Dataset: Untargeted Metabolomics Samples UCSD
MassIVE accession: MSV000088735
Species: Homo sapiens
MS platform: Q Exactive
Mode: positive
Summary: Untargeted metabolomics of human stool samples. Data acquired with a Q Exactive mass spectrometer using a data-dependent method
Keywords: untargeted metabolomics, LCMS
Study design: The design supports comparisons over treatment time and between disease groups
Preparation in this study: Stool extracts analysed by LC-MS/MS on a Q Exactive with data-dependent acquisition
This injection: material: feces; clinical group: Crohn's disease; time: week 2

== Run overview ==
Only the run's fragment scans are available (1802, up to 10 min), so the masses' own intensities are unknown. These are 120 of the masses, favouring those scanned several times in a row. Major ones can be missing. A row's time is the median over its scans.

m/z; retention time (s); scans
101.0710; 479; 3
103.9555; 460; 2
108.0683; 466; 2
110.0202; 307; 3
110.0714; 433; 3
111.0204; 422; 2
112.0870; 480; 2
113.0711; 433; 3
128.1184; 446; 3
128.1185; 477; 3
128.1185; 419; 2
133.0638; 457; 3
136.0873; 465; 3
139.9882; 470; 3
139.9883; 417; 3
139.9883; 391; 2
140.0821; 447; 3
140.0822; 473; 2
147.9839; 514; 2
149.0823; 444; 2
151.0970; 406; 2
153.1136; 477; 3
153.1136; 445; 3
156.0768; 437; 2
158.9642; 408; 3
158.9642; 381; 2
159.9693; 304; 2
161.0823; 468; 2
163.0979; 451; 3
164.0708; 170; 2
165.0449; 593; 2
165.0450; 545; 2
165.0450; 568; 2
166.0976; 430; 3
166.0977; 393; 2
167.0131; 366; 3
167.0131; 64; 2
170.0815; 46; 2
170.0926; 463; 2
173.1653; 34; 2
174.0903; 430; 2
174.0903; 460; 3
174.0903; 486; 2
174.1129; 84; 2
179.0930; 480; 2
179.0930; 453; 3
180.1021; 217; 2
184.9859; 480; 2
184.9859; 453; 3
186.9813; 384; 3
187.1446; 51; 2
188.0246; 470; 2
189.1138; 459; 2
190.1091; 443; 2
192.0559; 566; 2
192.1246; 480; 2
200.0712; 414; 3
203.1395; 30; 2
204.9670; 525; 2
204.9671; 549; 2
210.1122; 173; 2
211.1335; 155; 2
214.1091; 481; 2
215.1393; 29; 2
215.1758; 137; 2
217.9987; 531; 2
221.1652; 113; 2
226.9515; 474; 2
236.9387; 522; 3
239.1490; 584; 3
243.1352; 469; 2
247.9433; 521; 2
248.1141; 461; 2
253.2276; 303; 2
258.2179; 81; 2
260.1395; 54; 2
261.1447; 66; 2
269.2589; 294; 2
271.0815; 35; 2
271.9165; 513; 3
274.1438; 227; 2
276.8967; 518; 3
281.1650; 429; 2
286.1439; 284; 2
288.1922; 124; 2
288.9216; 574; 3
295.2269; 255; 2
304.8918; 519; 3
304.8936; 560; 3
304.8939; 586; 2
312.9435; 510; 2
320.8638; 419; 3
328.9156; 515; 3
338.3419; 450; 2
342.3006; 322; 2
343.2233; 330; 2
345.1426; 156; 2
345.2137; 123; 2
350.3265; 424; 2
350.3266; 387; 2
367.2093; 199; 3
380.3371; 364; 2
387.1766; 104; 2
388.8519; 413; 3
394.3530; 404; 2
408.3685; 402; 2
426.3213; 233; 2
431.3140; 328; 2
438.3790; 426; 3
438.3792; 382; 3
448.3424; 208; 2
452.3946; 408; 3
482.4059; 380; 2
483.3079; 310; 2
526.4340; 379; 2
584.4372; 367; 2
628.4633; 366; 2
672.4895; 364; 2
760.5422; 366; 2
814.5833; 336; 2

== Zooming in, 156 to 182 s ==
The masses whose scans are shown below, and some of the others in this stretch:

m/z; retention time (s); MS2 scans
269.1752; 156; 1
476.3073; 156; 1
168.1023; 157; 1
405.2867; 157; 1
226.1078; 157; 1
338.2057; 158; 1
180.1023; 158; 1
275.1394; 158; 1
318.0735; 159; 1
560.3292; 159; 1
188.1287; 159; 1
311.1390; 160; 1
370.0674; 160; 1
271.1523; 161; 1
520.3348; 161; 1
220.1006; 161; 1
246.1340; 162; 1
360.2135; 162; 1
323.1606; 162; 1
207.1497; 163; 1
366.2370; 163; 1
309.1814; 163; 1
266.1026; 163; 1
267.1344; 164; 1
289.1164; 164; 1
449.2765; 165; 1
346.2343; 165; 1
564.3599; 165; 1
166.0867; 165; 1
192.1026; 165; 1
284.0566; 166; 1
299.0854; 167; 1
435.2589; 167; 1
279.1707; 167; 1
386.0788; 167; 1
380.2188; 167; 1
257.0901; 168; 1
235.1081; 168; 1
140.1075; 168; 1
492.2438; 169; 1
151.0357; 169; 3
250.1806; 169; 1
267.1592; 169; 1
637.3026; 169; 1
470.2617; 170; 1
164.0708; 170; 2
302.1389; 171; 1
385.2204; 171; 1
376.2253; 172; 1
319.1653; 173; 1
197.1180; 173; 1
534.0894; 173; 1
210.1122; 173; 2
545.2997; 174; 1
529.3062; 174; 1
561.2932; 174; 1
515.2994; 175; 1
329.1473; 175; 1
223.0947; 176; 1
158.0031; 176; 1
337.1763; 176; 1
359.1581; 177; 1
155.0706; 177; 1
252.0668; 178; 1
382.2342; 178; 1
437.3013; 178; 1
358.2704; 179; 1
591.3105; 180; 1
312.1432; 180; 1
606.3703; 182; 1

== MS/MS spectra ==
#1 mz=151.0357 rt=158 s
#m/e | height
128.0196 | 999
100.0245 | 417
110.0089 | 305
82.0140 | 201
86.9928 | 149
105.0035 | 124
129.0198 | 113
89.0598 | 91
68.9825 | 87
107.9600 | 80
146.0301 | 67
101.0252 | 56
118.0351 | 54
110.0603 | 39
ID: Probably not a sample metabolite as such: magnesium adduct ion, MgC5H7N2O2+. Estimated probability 0.79.

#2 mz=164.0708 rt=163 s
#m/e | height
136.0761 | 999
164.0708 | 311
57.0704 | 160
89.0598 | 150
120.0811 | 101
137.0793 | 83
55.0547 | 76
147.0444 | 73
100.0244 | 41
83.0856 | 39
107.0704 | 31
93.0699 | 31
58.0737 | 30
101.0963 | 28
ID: Ion formula C9H10NO2+; adduct and structure open. Estimated probability 0.95.
Peak formulas, by exact mass:
- 164.0708 precursor
- 147.0444 C9H7O2+ loss of NH3
- 136.0761 C8H10NO+ loss of CO
- 120.0811 C8H10N+ loss of CO2
- 55.0547 C4H7+

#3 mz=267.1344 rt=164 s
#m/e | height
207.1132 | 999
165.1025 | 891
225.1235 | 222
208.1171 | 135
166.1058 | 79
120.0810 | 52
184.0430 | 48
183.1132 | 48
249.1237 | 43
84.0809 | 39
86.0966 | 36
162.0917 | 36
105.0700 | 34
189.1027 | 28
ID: Ion C13H19N2O4+, likely [M+H]+ of C13H18N2O4; structure open. Estimated probability 0.88.
Peak formulas, by exact mass:
- 249.1237 C13H17N2O3+ loss of H2O
- 225.1235 C11H17N2O3+ loss of C2H2O
- 207.1132 C11H15N2O2+ loss of C2H4O2
- 183.1132 C9H15N2O2+ loss of C4H4O2
- 165.1025 C9H13N2O+
- 120.0810 C8H10N+

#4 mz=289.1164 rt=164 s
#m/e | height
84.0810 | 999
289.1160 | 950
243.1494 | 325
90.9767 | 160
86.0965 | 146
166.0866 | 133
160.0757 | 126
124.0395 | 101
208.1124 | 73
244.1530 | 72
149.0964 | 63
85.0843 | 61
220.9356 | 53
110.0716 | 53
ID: Appears at about the same time as scan 3, and together they fit one molecule, C13H18N2O4, as [M+H]+ there and [M+Na]+ here. So this ion is probably C13H18N2NaO4+.
Peak formulas, by exact mass:
- 289.1160 precursor
- 166.0866 C9H12NO2+
- 160.0757 C10H10NO+
- 149.0964 C10H13O+
- 124.0395 C6H6NO2+
- 86.0965 C5H12N+
- 84.0810 C5H10N+

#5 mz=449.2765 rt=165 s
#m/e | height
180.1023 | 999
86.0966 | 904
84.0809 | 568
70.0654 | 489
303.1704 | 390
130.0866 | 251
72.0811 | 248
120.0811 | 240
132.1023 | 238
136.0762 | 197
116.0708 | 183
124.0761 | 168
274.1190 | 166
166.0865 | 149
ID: Best ion formula, uncertain: C23H37N4O5+. This spectrum alone may not be enough to confirm it. Estimated probability 0.53.
Peak formulas, by exact mass:
- 303.1704 C17H23N2O3+
- 274.1190 C14H16N3O3+
- 180.1023 C10H14NO2+
- 166.0865 C9H12NO2+
- 136.0762 C8H10NO+
- 132.1023 C6H14NO2+
- 130.0866 C6H12NO2+
- 124.0761 C7H10NO+
- 120.0811 C8H10N+
- 116.0708 C5H10NO2+
- 86.0966 C5H12N+
- 84.0809 C5H10N+
- 72.0811 C4H10N+
- 70.0654 C4H8N+

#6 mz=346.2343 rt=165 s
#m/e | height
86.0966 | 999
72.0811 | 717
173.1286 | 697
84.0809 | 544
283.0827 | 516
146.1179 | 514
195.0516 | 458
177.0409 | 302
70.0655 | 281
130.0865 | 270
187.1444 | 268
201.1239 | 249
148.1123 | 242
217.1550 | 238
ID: [M+H]+ of C16H31N3O5; a weak lead is Thr-Leu-Ile, CCC(C)C(NC(=O)C(CC(C)C)NC(=O)C(N)C(C)O)C(=O)O or something close to it. This scan alone may not settle the call. Estimated probability 0.51.
Peak formulas, by exact mass:
- 217.1550 C10H21N2O3+
- 201.1239 C9H17N2O3+
- 187.1444 C9H19N2O2+
- 173.1286 C8H17N2O2+
- 148.1123 C10H14N+
- 146.1179 C7H16NO2+
- 130.0865 C6H12NO2+
- 86.0966 C5H12N+
- 84.0809 C5H10N+
- 72.0811 C4H10N+
- 70.0655 C4H8N+

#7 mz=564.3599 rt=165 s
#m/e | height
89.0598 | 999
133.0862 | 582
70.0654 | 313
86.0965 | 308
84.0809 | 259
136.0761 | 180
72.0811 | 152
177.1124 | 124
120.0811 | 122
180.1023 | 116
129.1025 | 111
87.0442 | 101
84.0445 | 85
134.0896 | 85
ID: Ion formula C24H54NO13+; adduct and structure open. Estimated probability 0.99. Class: Organooxygen compounds.
Peak formulas, by exact mass:
- 180.1023 C10H14NO2+
- 177.1124 C8H17O4+
- 133.0862 C6H13O3+
- 89.0598 C4H9O2+
- 87.0442 C4H7O2+

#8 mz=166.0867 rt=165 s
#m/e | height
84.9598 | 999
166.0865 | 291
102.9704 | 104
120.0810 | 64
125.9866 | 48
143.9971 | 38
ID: Ion formula C9H12NO2+; adduct and structure open. Some main peaks are unassigned, so the spectrum may be mixed.

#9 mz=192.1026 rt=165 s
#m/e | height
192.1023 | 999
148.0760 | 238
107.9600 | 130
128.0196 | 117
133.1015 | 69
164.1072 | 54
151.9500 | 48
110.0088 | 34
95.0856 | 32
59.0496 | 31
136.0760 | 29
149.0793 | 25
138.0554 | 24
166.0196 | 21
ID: Ion formula C11H14NO2+; adduct and structure open. This scan alone may not settle the call. Estimated probability 0.96.
Peak formulas, by exact mass:
- 192.1023 precursor
- 164.1072 C10H14NO+ loss of CO
- 148.0760 C9H10NO+ loss of C2H4O
- 138.0554 C7H8NO2+ loss of C4H6
- 136.0760 C8H10NO+ loss of C3H4O
- 133.1015 C10H13+ loss of CHNO2
- 95.0856 C7H11+ loss of C4H3NO2
- 59.0496 C3H7O+

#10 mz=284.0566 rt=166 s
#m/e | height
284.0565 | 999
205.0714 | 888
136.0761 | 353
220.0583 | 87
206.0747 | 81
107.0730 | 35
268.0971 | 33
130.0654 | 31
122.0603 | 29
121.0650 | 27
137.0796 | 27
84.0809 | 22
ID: Tentatively Cc1c(OCC(F)(F)F)ccnc1CS(C)(=O)=O (C10H12F3NO3S, [M+H]+). Estimated probability 0.55. Class: Pyridines and derivatives.
Peak formulas, by exact mass:
- 284.0565 precursor
- 220.0583 C9H9F3NO2+ loss of CH4OS
- 205.0714 C9H10F3NO+•
Candidates for C10H12F3NO3S [M+H]+, with the chance of each:
- 55% Cc1c(OCC(F)(F)F)ccnc1CS(C)(=O)=O
- 8% Cc1c(OCC(F)(F)F)ccnc1CS(=O)CO
- 37% other

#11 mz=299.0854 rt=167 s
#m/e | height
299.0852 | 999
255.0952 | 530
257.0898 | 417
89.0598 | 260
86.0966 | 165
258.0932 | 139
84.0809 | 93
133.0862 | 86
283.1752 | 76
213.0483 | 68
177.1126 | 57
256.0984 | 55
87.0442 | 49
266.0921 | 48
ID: Best ion formula, uncertain: C16H15N2O2S+. This scan alone may not settle the call.

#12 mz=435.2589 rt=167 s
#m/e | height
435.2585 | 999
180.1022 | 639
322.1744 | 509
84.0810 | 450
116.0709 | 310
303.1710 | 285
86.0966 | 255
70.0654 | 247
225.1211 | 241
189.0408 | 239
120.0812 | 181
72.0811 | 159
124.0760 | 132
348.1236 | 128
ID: Fragments with one fitting formula: 124.0760 C7H10NO+, 120.0812 C8H10N+, 116.0709 C5H10NO2+, 86.0966 C5H12N+, 84.0810 C5H10N+, 72.0811 C4H10N+, 70.0654 C4H8N+. Often a marker: 120.0812 (phenylalanine immonium), 86.0966 (leucine or isoleucine immonium), 84.0810 (lysine or pipecolate immonium); isomers are possible. No confident formula. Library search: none.

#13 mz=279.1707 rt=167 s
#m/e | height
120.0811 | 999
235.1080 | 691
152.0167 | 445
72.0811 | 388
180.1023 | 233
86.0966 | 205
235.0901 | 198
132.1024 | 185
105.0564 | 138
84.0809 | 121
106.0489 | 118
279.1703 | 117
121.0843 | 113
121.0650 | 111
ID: Ion C15H23N2O3+, likely [M+H]+ of C15H22N2O3; structure open. Estimated probability 0.80. Class: Carboxylic acids and derivatives.
Peak formulas, by exact mass:
- 279.1703 precursor
- 235.1080 C12H15N2O3+ loss of C3H8
- 180.1023 C10H14NO2+ loss of C5H9NO
- 132.1024 C6H14NO2+
- 121.0650 C8H9O+
- 120.0811 C8H10N+
- 86.0966 C5H12N+
- 84.0809 C5H10N+
- 72.0811 C4H10N+
Candidates for C15H22N2O3 [M+H]+, with the chance of each:
- 14% COC(=O)C(Cc1ccccc1)NC(=O)C(N)C(C)C
- 7% methyl 2-(2-aminopentanoylamino)-3-phenylpropanoate, CCCC(N)C(=O)NC(Cc1ccccc1)C(=O)OC
- 79% other

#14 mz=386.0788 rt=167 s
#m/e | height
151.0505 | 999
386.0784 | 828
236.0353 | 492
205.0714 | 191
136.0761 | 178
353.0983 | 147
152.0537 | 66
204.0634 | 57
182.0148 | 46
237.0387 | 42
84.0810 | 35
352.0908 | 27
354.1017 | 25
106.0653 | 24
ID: Ion C16H15F3N3O3S+, likely [M+H]+ of C16H14F3N3O3S; structure open. Estimated probability 0.98. Class: Benzimidazoles.
Peak formulas, by exact mass:
- 386.0784 precursor
- 353.0983 C16H14F3N3O3+•
- 205.0714 C9H10F3NO+•
- 204.0634 C9H9F3NO+
- 151.0505 C7H7N2O2+
Candidates for C16H14F3N3O3S [M+H]+, with the chance of each:
- 15% Cc1c(OCC(F)(F)F)ccnc1CS(=O)c1nc2ccc(O)cc2[nH]1
- 8% Cc1c(OCC(F)(F)F)ccnc1CSc1nc2c(O)cc(O)cc2[nH]1 (in silico)
- 77% other

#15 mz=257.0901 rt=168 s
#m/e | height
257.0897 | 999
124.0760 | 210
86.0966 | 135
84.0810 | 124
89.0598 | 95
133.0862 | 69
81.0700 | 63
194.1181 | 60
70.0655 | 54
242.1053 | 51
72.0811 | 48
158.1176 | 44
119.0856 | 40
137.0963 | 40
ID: Ion C12H14N2NaO3+, likely [M+Na]+ of C12H14N2O3; structure open. This ion alone may not settle the call. Estimated probability 0.81.
Peak formulas, by exact mass:
- 257.0897 precursor
- 137.0963 C9H13O+
- 124.0760 C7H10NO+
- 119.0856 C9H11+
- 84.0810 C5H10N+
- 81.0700 C6H9+
- 72.0811 C4H10N+
- 70.0655 C4H8N+

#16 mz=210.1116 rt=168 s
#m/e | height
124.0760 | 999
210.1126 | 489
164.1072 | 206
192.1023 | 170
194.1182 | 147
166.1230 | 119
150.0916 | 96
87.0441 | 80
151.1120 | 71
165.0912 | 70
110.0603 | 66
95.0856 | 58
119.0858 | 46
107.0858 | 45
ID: Ion C11H16NO3+, likely [M+H]+ of C11H15NO3; structure open. Estimated probability 0.79.
Peak formulas, by exact mass:
- 210.1126 precursor
- 192.1023 C11H14NO2+ loss of H2O
- 166.1230 C10H16NO+ loss of CO2
- 165.0912 C10H13O2+ loss of CH3NO
- 164.1072 C10H14NO+ loss of CH2O2
- 151.1120 C10H15O+ loss of CHNO2
- 150.0916 C9H12NO+ loss of C2H4O2
- 124.0760 C7H10NO+ loss of C4H6O2
- 119.0858 C9H11+ loss of C2H5NO3
- 110.0603 C6H8NO+
- 107.0858 C8H11+
- 95.0856 C7H11+
- 87.0441 C4H7O2+

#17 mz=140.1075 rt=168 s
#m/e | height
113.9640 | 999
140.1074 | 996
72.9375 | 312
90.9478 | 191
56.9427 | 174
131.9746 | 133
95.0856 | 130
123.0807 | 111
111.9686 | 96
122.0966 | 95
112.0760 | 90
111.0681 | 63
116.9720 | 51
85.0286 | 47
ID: Best ion formula, uncertain: C8H14NO+. This ion alone may not settle the call. Some main peaks are unassigned, so the spectrum may be mixed.

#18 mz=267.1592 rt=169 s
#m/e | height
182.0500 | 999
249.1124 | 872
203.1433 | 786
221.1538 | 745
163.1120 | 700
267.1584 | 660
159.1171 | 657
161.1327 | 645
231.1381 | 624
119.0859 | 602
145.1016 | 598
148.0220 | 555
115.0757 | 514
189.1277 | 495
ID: Precursor loses 2 H2O to 231.1381, CH2O2 to 221.1538, CH2O2 + H2O to 203.1433. Fragments with one fitting formula: 163.1120 C11H15O+, 161.1327 C12H17+, 159.1171 C12H15+, 145.1016 C11H13+, 119.0859 C9H11+, 115.0757 C6H11O2+. No confident formula. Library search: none.

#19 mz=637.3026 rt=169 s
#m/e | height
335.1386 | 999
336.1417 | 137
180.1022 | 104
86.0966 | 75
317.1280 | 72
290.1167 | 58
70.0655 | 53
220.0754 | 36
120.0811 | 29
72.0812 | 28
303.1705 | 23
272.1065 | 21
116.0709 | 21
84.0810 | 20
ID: Fragments with one fitting formula: 86.0966 C5H12N+, 70.0655 C4H8N+. No confident formula. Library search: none.

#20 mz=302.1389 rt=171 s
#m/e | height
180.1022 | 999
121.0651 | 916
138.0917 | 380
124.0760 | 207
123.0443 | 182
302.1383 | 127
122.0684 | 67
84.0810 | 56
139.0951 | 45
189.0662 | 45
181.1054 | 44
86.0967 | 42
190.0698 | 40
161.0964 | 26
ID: Tentatively Dihydro-N-Caffeoyltyramine, O=C(CCc1ccc(O)c(O)c1)NCCc1ccc(O)cc1 (C17H19NO4, [M+H]+). Estimated probability 0.67.
Peak formulas, by exact mass:
- 302.1383 precursor
- 180.1022 C10H14NO2+
- 138.0917 C8H12NO+
- 124.0760 C7H10NO+
- 123.0443 C7H7O2+
- 121.0651 C8H9O+
- 86.0967 C5H12N+
- 84.0810 C5H10N+
Candidates for C17H19NO4 [M+H]+, with the chance of each:
- 67% Dihydro-N-Caffeoyltyramine, O=C(CCc1ccc(O)c(O)c1)NCCc1ccc(O)cc1
- 12% O=CN1CCC2=C(CCC(=O)C2)C1Cc1ccc(O)c(O)c1
- 21% other

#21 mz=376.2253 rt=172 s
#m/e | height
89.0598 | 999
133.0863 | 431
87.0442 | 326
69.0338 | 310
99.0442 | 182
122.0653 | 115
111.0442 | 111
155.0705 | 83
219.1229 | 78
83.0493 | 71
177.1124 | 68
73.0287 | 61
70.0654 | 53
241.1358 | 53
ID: Best ion formula, uncertain: C17H34N3O4S+. This scan alone may not settle the call. Estimated probability 0.51.
Peak formulas, by exact mass:
- 155.0705 C8H11O3+
- 111.0442 C6H7O2+
- 99.0442 C5H7O2+
- 87.0442 C4H7O2+
- 83.0493 C5H7O+
- 73.0287 C3H5O2+
- 70.0654 C4H8N+
- 69.0338 C4H5O+

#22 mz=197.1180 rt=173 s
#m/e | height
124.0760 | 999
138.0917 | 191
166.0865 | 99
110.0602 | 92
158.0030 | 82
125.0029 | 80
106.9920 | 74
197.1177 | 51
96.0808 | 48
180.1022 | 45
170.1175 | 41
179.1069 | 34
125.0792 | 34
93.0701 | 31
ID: Best ion formula, uncertain: C11H17O3+. Some main peaks are unassigned, so the spectrum may be mixed.

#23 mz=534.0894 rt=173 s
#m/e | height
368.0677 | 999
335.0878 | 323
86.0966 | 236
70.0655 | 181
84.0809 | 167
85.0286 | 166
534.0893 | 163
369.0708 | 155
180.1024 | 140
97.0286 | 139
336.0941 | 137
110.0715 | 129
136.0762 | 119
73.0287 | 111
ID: Fragments with one fitting formula: 136.0762 C8H10NO+, 110.0715 C5H8N3+, 97.0286 C5H5O2+, 86.0966 C5H12N+, 85.0286 C4H5O2+, 84.0809 C5H10N+, 73.0287 C3H5O2+, 70.0655 C4H8N+. Often a marker: 86.0966 (leucine or isoleucine immonium), 84.0809 (lysine or pipecolate immonium), 70.0655 (proline immonium); isomers are possible. No confident formula. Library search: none.

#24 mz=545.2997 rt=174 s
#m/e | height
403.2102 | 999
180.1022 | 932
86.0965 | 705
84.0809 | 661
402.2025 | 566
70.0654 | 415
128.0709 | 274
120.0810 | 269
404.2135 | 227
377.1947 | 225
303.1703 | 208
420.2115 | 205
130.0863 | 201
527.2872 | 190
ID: Fragments with one fitting formula: 130.0863 C6H12NO2+, 128.0709 C6H10NO2+, 120.0810 C8H10N+, 86.0965 C5H12N+, 84.0809 C5H10N+, 70.0654 C4H8N+. Often a marker: 120.0810 (phenylalanine immonium), 86.0965 (leucine or isoleucine immonium), 84.0809 (lysine or pipecolate immonium); isomers are possible. No confident formula. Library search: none.

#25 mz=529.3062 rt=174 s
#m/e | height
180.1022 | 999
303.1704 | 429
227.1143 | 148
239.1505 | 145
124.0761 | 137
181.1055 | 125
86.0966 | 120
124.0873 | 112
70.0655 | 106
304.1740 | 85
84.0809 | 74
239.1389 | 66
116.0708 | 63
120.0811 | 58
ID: Fragments with one fitting formula: 124.0873 C6H10N3+, 124.0761 C7H10NO+, 120.0811 C8H10N+, 116.0708 C5H10NO2+, 86.0966 C5H12N+, 84.0809 C5H10N+, 70.0655 C4H8N+. Formula candidates: C25H45N4O6S+, score 0.26. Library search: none.

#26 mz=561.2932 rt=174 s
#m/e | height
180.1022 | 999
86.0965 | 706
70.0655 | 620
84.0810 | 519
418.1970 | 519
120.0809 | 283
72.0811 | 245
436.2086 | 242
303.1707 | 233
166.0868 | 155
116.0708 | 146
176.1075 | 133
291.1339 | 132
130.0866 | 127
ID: Fragments with one fitting formula: 130.0866 C6H12NO2+, 120.0809 C8H10N+, 116.0708 C5H10NO2+, 86.0965 C5H12N+, 84.0810 C5H10N+, 72.0811 C4H10N+, 70.0655 C4H8N+. Often a marker: 120.0809 (phenylalanine immonium), 86.0965 (leucine or isoleucine immonium), 84.0810 (lysine or pipecolate immonium); isomers are possible. Formula candidates: C28H41N4O8+, score 0.09. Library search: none.

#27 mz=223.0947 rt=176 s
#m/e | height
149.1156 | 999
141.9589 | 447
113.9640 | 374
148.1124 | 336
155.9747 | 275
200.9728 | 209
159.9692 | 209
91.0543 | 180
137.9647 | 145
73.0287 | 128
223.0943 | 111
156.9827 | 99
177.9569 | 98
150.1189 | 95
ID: Best ion formula, uncertain: C10H16NaO4+. This scan alone may not settle the call. Some main peaks are unassigned, so the spectrum may be mixed.

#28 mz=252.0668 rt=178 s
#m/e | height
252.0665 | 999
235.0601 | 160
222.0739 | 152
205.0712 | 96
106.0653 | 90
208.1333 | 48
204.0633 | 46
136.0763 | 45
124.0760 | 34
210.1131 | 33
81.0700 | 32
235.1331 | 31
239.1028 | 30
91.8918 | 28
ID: Precursor loses CH4S to 204.0633. No confident formula. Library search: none.

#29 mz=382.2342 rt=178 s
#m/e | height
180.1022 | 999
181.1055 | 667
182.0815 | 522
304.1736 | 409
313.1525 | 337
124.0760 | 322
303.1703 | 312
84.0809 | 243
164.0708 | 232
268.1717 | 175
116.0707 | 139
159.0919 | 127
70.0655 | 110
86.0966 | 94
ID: Best ion formula, uncertain: C19H32N3O5+. This scan alone may not settle the call. Estimated probability 0.75.
Peak formulas, by exact mass:
- 303.1703 C17H23N2O3+
- 182.0815 C9H12NO3+
- 180.1022 C10H14NO2+
- 164.0708 C9H10NO2+
- 159.0919 C10H11N2+
- 124.0760 C7H10NO+
- 116.0707 C5H10NO2+
- 86.0966 C5H12N+
- 84.0809 C5H10N+
- 70.0655 C4H8N+

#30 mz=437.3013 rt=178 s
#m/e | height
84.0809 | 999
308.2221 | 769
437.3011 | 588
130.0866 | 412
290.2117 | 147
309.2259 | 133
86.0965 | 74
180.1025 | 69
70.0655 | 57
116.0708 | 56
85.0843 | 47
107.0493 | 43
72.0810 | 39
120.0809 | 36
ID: Formula candidates: C24H41N2O5+, score 0.73. If C24H41N2O5+: fragments: 308.2221 C18H30NO3+, 290.2117 C18H28NO2+, 180.1025 C10H14NO2+, 130.0866 C6H12NO2+, 116.0708 C5H10NO2+, 107.0493 C7H7O+, 86.0965 C5H12N+, 84.0809 C5H10N+, 70.0655 C4H8N+. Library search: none.

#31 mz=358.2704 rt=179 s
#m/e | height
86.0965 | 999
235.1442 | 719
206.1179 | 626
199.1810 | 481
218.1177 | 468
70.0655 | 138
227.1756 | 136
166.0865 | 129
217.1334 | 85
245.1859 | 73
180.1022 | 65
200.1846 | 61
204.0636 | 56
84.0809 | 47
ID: Best ion formula, uncertain: C18H36N3O4+. Estimated probability 0.75.
Peak formulas, by exact mass:
- 245.1859 C12H25N2O3+
- 227.1756 C12H23N2O2+
- 199.1810 C11H23N2O+
- 180.1022 C10H14NO2+
- 166.0865 C9H12NO2+
- 86.0965 C5H12N+
- 84.0809 C5H10N+
- 70.0655 C4H8N+

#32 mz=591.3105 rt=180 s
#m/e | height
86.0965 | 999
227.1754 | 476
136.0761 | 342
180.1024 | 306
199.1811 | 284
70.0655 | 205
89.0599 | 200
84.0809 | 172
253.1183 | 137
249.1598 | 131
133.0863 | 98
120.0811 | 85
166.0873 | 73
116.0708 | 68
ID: Ion C26H44N6NaO8+, likely [M+Na]+ of C26H44N6O8; structure open. This ion alone may not settle the call. Estimated probability 0.76.
Peak formulas, by exact mass:
- 249.1598 C14H21N2O2+
- 227.1754 C12H23N2O2+
- 199.1811 C11H23N2O+
- 180.1024 C10H14NO2+
- 166.0873 C9H12NO2+
- 136.0761 C8H10NO+
- 133.0863 C6H13O3+
- 120.0811 C8H10N+
- 116.0708 C5H10NO2+
- 89.0599 C4H9O2+
- 86.0965 C5H12N+
- 84.0809 C5H10N+
- 70.0655 C4H8N+

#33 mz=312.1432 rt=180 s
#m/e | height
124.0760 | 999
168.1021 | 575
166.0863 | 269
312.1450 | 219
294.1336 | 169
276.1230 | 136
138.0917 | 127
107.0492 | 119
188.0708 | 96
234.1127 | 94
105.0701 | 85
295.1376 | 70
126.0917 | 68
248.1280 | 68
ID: Ion C15H22NO6+, likely [M+H]+ of C15H21NO6; structure open. Estimated probability 0.79.
Peak formulas, by exact mass:
- 312.1450 precursor
- 294.1336 C15H20NO5+ loss of H2O
- 276.1230 C15H18NO4+ loss of 2 H2O
- 248.1280 C14H18NO3+ loss of CH2O2 + H2O
- 234.1127 C13H16NO3+ loss of C2H6O3
- 168.1021 C9H14NO2+
- 166.0863 C9H12NO2+
- 138.0917 C8H12NO+
- 126.0917 C7H12NO+
- 124.0760 C7H10NO+
- 107.0492 C7H7O+
- 105.0701 C8H9+

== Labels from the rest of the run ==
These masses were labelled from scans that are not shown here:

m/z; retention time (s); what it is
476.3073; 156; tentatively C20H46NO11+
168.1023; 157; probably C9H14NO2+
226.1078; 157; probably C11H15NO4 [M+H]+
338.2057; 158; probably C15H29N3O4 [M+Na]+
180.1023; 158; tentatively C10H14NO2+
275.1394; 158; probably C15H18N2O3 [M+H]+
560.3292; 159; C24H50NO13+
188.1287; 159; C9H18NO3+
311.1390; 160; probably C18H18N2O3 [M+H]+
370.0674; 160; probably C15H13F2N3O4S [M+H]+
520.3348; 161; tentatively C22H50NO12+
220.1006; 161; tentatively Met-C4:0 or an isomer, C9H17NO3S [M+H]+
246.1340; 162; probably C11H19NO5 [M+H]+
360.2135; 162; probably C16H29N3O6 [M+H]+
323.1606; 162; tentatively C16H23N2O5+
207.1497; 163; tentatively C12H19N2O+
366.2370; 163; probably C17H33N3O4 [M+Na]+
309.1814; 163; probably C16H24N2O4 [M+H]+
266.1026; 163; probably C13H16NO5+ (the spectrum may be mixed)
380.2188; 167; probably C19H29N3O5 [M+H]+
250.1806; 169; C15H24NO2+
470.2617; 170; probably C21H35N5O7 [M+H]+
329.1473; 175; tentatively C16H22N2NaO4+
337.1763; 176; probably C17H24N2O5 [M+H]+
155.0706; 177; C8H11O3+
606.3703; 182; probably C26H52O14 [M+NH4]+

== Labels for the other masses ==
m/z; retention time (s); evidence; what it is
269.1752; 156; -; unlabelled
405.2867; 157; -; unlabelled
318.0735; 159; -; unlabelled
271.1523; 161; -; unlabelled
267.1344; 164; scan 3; probably C13H18N2O4 [M+H]+
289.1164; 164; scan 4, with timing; probably [M+Na]+ of the molecule that gives 267.1344 (C13H18N2O4)
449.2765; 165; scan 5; tentatively C23H37N4O5+
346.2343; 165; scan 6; tentatively Thr-Leu-Ile or an isomer, C16H31N3O5 [M+H]+
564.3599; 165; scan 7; C24H54NO13+
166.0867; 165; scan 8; probably C9H12NO2+ (the spectrum may be mixed)
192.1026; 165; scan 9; probably C11H14NO2+
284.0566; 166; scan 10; tentatively Cc1c(OCC(F)(F)F)ccnc1CS(C)(=O)=O, C10H12F3NO3S [M+H]+
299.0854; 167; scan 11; tentatively C16H15N2O2S+
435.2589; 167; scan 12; unlabelled
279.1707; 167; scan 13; probably C15H22N2O3 [M+H]+
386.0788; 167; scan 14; probably C16H14F3N3O3S [M+H]+
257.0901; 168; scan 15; probably C12H14N2O3 [M+Na]+
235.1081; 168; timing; probably [M+H]+ of the molecule that gives 257.0901 (C12H14N2O3)
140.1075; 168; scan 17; tentatively C8H14NO+ (the spectrum may be mixed)
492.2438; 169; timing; probably [M+Na]+ of the molecule that gives 470.2617 (C21H35N5O7)
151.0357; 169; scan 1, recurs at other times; probably a magnesium adduct ion (perhaps background, or a peak's tail)
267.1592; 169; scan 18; unlabelled
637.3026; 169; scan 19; unlabelled
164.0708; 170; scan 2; C9H10NO2+
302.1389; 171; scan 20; tentatively Dihydro-N-Caffeoyltyramine, C17H19NO4 [M+H]+
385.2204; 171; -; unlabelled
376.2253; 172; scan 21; tentatively C17H34N3O4S+
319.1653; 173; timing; probably [M+NH4]+ of the molecule that gives 302.1389 (tentatively Dihydro-N-Caffeoyltyramine)
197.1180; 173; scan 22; tentatively C11H17O3+ (the spectrum may be mixed)
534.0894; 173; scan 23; unlabelled
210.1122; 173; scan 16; probably C11H15NO3 [M+H]+
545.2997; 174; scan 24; unlabelled
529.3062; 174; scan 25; unlabelled
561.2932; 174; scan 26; unlabelled
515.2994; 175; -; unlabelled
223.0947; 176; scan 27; tentatively C10H16NaO4+ (the spectrum may be mixed)
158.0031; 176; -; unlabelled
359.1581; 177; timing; probably [M+Na]+ of the molecule that gives 337.1763 (C17H24N2O5)
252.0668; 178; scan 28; unlabelled
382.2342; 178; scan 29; tentatively C19H32N3O5+
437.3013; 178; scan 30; unlabelled
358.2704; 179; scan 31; tentatively C18H36N3O4+
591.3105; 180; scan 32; probably C26H44N6O8 [M+Na]+
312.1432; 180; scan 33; probably C15H21NO6 [M+H]+

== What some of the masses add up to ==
- At 164 s, 2 masses probably come from one molecule, C13H18N2O4: 267.1344 [M+H]+ and 289.1164 [M+Na]+.
- At 168 s, 2 masses probably come from one molecule, C12H14N2O3: 257.0901 [M+Na]+ and 235.1081 [M+H]+.
- At 170 s, 2 masses probably come from one molecule, C21H35N5O7: 470.2617 [M+H]+ and 492.2438 [M+Na]+.
- At 171 s, 2 masses probably come from one molecule, tentatively Dihydro-N-Caffeoyltyramine (C17H19NO4): 302.1389 [M+H]+ and 319.1653 [M+NH4]+.
- At 176 s, 2 masses probably come from one molecule, C17H24N2O5: 337.1763 [M+H]+ and 359.1581 [M+Na]+.